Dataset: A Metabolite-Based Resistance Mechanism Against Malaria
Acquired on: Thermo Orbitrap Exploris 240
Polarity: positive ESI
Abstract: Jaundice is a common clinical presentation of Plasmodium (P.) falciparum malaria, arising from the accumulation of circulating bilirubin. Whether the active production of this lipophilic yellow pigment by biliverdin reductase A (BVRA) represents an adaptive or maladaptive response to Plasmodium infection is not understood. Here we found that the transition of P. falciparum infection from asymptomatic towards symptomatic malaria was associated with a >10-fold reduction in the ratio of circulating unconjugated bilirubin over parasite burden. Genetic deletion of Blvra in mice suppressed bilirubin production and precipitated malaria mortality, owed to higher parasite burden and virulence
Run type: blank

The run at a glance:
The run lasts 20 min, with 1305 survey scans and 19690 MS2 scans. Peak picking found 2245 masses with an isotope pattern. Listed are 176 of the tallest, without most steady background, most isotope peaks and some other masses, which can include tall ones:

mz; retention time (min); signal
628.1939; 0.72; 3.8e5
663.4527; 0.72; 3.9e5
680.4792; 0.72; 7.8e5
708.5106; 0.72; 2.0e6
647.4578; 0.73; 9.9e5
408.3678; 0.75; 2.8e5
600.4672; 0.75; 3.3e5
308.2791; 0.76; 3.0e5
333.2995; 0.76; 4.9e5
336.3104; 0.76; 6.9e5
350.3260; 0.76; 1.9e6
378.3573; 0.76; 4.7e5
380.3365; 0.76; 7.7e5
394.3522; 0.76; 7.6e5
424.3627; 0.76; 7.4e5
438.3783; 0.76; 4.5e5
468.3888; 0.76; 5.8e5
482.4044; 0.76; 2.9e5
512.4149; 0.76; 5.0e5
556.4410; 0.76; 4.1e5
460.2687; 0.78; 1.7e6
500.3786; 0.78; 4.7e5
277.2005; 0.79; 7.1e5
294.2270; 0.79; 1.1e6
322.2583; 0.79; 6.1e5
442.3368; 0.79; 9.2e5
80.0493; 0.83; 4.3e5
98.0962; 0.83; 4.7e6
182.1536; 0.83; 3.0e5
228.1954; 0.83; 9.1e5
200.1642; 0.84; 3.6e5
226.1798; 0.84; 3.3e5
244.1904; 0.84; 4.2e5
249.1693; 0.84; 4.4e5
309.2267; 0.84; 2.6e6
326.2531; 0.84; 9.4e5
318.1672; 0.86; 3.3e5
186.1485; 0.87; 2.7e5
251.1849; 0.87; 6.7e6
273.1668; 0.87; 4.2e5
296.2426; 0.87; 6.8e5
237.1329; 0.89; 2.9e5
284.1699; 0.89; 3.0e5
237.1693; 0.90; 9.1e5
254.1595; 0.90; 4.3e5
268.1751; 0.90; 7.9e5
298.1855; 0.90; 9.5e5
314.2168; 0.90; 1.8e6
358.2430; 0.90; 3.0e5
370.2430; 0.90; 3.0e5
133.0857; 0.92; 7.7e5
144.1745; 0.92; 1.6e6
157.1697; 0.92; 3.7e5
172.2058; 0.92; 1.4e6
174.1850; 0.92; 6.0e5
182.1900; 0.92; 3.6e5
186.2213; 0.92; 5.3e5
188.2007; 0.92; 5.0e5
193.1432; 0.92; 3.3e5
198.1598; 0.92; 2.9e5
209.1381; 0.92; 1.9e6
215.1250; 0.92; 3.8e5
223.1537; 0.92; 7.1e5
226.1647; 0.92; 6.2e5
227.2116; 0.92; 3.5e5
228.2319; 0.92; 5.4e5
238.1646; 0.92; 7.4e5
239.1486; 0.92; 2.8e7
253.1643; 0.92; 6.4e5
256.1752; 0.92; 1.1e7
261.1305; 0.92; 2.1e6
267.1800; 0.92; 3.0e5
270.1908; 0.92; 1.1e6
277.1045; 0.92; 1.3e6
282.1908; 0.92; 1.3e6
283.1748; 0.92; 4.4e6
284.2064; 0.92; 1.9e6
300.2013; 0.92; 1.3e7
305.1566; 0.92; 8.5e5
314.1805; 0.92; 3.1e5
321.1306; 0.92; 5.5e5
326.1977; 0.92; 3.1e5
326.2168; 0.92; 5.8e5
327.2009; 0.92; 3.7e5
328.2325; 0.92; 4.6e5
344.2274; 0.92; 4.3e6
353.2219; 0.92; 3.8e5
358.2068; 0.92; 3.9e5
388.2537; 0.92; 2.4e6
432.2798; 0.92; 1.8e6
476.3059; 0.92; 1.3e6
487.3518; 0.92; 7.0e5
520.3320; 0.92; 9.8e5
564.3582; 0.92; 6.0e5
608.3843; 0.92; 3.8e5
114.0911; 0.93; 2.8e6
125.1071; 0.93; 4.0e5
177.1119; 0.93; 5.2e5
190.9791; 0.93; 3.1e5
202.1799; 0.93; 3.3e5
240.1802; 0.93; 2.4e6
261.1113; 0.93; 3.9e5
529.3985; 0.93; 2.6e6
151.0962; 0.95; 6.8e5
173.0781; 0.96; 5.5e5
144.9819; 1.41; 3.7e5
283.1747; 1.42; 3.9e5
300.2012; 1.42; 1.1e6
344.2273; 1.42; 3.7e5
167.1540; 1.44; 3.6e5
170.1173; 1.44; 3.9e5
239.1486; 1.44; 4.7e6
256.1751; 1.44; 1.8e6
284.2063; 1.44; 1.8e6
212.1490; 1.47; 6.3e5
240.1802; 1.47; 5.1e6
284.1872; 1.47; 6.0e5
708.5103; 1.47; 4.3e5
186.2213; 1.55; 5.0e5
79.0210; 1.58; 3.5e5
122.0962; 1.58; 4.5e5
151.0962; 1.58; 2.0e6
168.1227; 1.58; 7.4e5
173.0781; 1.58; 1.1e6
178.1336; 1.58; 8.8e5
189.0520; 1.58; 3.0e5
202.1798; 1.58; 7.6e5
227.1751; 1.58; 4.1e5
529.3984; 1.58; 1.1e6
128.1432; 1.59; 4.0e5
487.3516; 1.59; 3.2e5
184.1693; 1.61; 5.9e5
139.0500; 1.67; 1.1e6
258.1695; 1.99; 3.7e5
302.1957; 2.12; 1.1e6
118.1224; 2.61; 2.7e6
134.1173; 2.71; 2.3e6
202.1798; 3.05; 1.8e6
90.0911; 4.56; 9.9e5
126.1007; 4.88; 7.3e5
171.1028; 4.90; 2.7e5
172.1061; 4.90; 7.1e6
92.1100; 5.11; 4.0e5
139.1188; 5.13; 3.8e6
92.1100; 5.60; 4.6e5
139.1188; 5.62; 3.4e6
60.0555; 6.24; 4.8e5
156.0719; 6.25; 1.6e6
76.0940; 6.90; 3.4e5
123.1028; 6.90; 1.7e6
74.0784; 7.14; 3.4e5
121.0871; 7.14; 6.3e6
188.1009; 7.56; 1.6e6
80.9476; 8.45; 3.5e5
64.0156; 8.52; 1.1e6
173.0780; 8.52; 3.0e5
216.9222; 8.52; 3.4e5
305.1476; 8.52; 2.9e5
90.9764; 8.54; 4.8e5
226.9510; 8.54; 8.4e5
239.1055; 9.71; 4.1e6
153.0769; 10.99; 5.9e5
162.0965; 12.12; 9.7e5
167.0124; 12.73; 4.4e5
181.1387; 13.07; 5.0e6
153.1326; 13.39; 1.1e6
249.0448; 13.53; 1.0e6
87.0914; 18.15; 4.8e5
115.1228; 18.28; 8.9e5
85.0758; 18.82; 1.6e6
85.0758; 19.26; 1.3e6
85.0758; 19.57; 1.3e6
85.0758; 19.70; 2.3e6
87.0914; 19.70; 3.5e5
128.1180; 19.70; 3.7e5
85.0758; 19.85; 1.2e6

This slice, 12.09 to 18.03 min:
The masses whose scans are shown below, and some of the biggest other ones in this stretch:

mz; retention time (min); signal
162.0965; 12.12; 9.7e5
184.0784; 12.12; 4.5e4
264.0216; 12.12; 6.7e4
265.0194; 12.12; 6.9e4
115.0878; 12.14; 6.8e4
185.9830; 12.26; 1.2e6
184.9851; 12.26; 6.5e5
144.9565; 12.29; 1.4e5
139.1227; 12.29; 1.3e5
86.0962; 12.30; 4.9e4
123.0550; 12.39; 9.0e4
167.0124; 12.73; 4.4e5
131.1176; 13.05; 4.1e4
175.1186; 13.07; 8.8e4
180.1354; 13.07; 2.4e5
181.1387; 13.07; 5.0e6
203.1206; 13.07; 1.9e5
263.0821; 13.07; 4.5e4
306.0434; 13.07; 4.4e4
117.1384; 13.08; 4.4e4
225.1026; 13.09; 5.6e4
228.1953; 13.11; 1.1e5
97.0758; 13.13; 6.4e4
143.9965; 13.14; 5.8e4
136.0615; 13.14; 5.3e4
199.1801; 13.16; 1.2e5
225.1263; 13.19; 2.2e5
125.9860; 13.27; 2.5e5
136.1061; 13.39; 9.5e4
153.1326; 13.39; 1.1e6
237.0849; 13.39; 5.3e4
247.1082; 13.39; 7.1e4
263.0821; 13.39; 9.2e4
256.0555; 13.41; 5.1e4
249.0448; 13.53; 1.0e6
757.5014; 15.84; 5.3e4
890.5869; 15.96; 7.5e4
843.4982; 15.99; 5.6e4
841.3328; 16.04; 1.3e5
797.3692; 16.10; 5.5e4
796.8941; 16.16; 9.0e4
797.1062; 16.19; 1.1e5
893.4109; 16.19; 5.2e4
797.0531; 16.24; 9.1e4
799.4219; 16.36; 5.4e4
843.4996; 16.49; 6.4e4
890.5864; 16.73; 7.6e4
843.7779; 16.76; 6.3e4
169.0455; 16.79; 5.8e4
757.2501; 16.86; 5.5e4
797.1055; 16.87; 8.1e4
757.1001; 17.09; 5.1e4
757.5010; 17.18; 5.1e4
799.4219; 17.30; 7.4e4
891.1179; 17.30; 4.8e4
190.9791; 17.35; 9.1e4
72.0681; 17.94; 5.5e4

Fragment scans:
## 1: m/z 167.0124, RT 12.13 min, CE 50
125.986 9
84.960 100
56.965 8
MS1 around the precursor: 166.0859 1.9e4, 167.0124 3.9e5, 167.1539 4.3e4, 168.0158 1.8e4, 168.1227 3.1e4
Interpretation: Probably not a sample metabolite as such: calcium adduct ion, CaC5H7N2O2+. A better scan would help confirm this.

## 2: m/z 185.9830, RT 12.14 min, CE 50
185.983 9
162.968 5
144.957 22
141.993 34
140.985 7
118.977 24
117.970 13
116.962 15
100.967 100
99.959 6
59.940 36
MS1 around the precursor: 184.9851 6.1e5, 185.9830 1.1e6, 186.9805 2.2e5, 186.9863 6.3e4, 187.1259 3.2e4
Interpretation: Reads as inorganic or metal-containing ion.

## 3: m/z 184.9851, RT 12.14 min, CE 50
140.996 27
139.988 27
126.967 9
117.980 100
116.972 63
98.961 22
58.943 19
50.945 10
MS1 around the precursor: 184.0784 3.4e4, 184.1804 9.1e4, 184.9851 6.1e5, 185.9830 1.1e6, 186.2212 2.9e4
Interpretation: Reads as inorganic or metal-containing ion.

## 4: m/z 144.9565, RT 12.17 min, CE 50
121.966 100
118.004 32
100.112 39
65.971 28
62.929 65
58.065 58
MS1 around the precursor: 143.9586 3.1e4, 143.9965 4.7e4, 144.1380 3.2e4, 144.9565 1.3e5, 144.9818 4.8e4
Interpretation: Reads as inorganic or metal-containing ion.

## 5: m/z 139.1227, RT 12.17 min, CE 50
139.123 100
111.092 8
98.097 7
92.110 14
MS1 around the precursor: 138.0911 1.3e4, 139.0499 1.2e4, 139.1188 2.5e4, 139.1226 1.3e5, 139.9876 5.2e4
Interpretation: Ion formula C8H15N2+; adduct and structure open.
Annotated peaks: 139.123 precursor; 111.092 C6H11N2+; 98.097 C6H12N+

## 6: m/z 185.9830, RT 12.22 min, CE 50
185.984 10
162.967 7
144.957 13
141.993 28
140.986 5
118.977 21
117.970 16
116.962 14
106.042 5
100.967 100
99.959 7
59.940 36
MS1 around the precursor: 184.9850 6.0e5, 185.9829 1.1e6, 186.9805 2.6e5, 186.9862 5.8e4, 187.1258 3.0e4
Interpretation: Reads as inorganic or metal-containing ion.

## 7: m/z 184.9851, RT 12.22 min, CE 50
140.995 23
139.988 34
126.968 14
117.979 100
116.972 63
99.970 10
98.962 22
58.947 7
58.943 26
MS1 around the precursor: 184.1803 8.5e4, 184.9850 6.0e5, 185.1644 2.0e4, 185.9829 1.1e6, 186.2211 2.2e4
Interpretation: Reads as inorganic or metal-containing ion.

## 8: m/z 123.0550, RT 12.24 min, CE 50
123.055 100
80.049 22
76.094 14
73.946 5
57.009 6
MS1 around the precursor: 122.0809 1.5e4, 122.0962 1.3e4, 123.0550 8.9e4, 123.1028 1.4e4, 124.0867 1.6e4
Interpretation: C6H7N2O+; most likely C6H6N2O as [M+H]+. No structure assigned.
Possible structures for C6H6N2O [M+H]+ (probability): Nicotinamide, NC(=O)c1cccnc1 0.32; Isonicotinamide, NC(=O)c1ccncc1 0.11; 4H-pyrrolo[1,2-e][1,2,5]oxadiazine, C1=NOc2cccn2C1 0.07; other 0.50
Annotated peaks: 123.055 precursor; 80.049 C5H6N+

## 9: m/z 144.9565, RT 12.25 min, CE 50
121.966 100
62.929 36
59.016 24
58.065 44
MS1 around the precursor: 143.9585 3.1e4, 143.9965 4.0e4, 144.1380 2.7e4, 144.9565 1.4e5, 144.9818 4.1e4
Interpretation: Reads as inorganic or metal-containing ion. A better scan would help confirm this.

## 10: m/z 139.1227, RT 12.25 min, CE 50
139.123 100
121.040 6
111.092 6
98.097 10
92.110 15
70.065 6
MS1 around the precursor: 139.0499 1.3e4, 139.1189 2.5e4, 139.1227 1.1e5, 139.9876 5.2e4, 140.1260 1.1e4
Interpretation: Ion formula C8H15N2+; adduct and structure open.
Annotated peaks: 139.123 precursor; 111.092 C6H11N2+; 98.097 C6H12N+; 70.065 C4H8N+

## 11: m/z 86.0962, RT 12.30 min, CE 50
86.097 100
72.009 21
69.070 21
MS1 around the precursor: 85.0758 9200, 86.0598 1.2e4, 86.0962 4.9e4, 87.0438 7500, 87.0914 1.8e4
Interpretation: Ion formula C5H12N+; adduct and structure open.
Annotated peaks: 86.097 precursor; 69.070 C5H9+

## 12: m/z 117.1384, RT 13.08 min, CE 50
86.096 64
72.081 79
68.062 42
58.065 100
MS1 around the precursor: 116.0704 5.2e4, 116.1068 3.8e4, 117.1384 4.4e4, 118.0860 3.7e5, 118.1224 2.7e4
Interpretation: C6H17N2+; most likely C6H16N2 as [M+H]+. No structure assigned. Class: Organonitrogen compounds.
Annotated peaks: 86.096 C5H12N+; 72.081 C4H10N+; 58.065 C3H8N+

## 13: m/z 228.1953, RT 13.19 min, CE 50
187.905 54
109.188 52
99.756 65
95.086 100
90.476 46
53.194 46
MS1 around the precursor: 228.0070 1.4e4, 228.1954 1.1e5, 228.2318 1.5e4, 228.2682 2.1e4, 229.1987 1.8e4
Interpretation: Ion formula C13H26NO2+; adduct and structure open. A better scan would help confirm this. Some main peaks are unassigned, so the spectrum may be mixed.

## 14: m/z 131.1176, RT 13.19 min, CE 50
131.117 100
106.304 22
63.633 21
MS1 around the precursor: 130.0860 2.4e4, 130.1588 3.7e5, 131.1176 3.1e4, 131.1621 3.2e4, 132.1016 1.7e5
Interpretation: Ion formula C6H15N2O+; adduct and structure open. A better scan would help confirm this. The spectrum may be mixed.

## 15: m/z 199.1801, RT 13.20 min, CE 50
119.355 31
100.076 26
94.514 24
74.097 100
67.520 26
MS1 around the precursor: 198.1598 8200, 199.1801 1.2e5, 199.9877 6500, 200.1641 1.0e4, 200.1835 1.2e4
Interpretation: C11H23N2O+; most likely C11H22N2O as [M+H]+. No structure assigned. Class: Organic carbonic acids and derivatives.
Possible structures for C11H22N2O [M+H]+ (probability): 3-cyclohexyl-1,1-diethylurea, CCN(CC)C(=O)NC1CCCCC1 0.22; other 0.78
Annotated peaks: 100.076 C5H10NO+; 74.097 C4H12N+

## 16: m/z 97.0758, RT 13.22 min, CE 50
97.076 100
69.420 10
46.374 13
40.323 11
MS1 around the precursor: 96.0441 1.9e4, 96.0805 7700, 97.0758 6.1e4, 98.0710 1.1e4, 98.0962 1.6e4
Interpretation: Ion formula C5H9N2+; adduct and structure open. A better scan would help confirm this.

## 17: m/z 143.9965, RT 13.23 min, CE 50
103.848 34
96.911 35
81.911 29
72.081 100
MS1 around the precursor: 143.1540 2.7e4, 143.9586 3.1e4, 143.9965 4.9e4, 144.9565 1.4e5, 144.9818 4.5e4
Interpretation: Reads as inorganic or metal-containing ion. The spectrum may be mixed.

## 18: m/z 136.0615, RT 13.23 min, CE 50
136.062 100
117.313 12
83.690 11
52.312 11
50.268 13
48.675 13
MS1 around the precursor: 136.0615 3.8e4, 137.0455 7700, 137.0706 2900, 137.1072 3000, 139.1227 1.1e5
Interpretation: Best ion formula, uncertain: C5H6N5+. A better scan would help confirm this.

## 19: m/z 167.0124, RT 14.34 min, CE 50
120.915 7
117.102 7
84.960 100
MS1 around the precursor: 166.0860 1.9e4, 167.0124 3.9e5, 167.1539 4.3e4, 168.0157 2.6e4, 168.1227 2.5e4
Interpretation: Reads as inorganic or metal-containing ion. A better scan would help confirm this.

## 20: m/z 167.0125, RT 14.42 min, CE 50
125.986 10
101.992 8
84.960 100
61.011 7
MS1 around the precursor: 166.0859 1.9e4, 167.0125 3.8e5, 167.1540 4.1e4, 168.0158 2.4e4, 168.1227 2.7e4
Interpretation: Reads as inorganic or metal-containing ion.

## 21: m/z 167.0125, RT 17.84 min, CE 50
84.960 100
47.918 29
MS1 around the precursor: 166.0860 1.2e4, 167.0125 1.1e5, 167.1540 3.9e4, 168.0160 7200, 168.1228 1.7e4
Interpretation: Probably not a sample metabolite as such: calcium adduct ion, CaC5H7N2O2+. A better scan would help confirm this.

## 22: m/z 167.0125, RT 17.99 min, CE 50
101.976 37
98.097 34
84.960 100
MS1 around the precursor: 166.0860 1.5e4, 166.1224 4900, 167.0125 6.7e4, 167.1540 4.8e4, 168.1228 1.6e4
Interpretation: Probably not a sample metabolite as such: calcium adduct ion, CaC5H7N2O2+. A better scan would help confirm this.

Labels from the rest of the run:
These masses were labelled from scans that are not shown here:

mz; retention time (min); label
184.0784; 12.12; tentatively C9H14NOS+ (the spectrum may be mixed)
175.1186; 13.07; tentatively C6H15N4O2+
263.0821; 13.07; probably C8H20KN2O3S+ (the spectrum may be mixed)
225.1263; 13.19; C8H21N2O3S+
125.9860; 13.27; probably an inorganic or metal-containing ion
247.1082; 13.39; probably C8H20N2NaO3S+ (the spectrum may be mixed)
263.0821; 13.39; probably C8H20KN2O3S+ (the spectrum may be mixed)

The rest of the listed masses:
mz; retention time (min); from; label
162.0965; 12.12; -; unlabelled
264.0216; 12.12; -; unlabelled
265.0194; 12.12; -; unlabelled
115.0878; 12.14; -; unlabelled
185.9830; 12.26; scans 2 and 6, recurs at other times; probably an inorganic or metal-containing ion (perhaps background, or a peak's tail)
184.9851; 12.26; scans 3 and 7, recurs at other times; probably an inorganic or metal-containing ion (perhaps background, or a peak's tail)
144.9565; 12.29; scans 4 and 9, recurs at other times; probably an inorganic or metal-containing ion (perhaps background, or a peak's tail)
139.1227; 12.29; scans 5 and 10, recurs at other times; C8H15N2+ (perhaps background, or a peak's tail)
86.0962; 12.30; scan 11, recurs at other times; C5H12N+ (perhaps background, or a peak's tail)
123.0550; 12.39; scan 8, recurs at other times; probably C6H6N2O [M+H]+ (perhaps background, or a peak's tail)
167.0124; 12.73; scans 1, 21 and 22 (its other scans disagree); probably a calcium adduct ion
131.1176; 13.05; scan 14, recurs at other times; probably C6H15N2O+ (the spectrum may be mixed) (perhaps background, or a peak's tail)
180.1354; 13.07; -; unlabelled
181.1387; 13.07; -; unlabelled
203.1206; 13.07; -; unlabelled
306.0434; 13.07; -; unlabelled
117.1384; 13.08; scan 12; probably C6H16N2 [M+H]+
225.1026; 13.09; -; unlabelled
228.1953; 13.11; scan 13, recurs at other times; probably C13H26NO2+ (the spectrum may be mixed) (perhaps background, or a peak's tail)
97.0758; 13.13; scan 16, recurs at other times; probably C5H9N2+ (perhaps background, or a peak's tail)
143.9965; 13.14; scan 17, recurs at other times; probably an inorganic or metal-containing ion (perhaps background, or a peak's tail)
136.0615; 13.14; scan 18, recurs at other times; tentatively C5H6N5+ (perhaps background, or a peak's tail)
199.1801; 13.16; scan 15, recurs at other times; probably C11H22N2O [M+H]+ (perhaps background, or a peak's tail)
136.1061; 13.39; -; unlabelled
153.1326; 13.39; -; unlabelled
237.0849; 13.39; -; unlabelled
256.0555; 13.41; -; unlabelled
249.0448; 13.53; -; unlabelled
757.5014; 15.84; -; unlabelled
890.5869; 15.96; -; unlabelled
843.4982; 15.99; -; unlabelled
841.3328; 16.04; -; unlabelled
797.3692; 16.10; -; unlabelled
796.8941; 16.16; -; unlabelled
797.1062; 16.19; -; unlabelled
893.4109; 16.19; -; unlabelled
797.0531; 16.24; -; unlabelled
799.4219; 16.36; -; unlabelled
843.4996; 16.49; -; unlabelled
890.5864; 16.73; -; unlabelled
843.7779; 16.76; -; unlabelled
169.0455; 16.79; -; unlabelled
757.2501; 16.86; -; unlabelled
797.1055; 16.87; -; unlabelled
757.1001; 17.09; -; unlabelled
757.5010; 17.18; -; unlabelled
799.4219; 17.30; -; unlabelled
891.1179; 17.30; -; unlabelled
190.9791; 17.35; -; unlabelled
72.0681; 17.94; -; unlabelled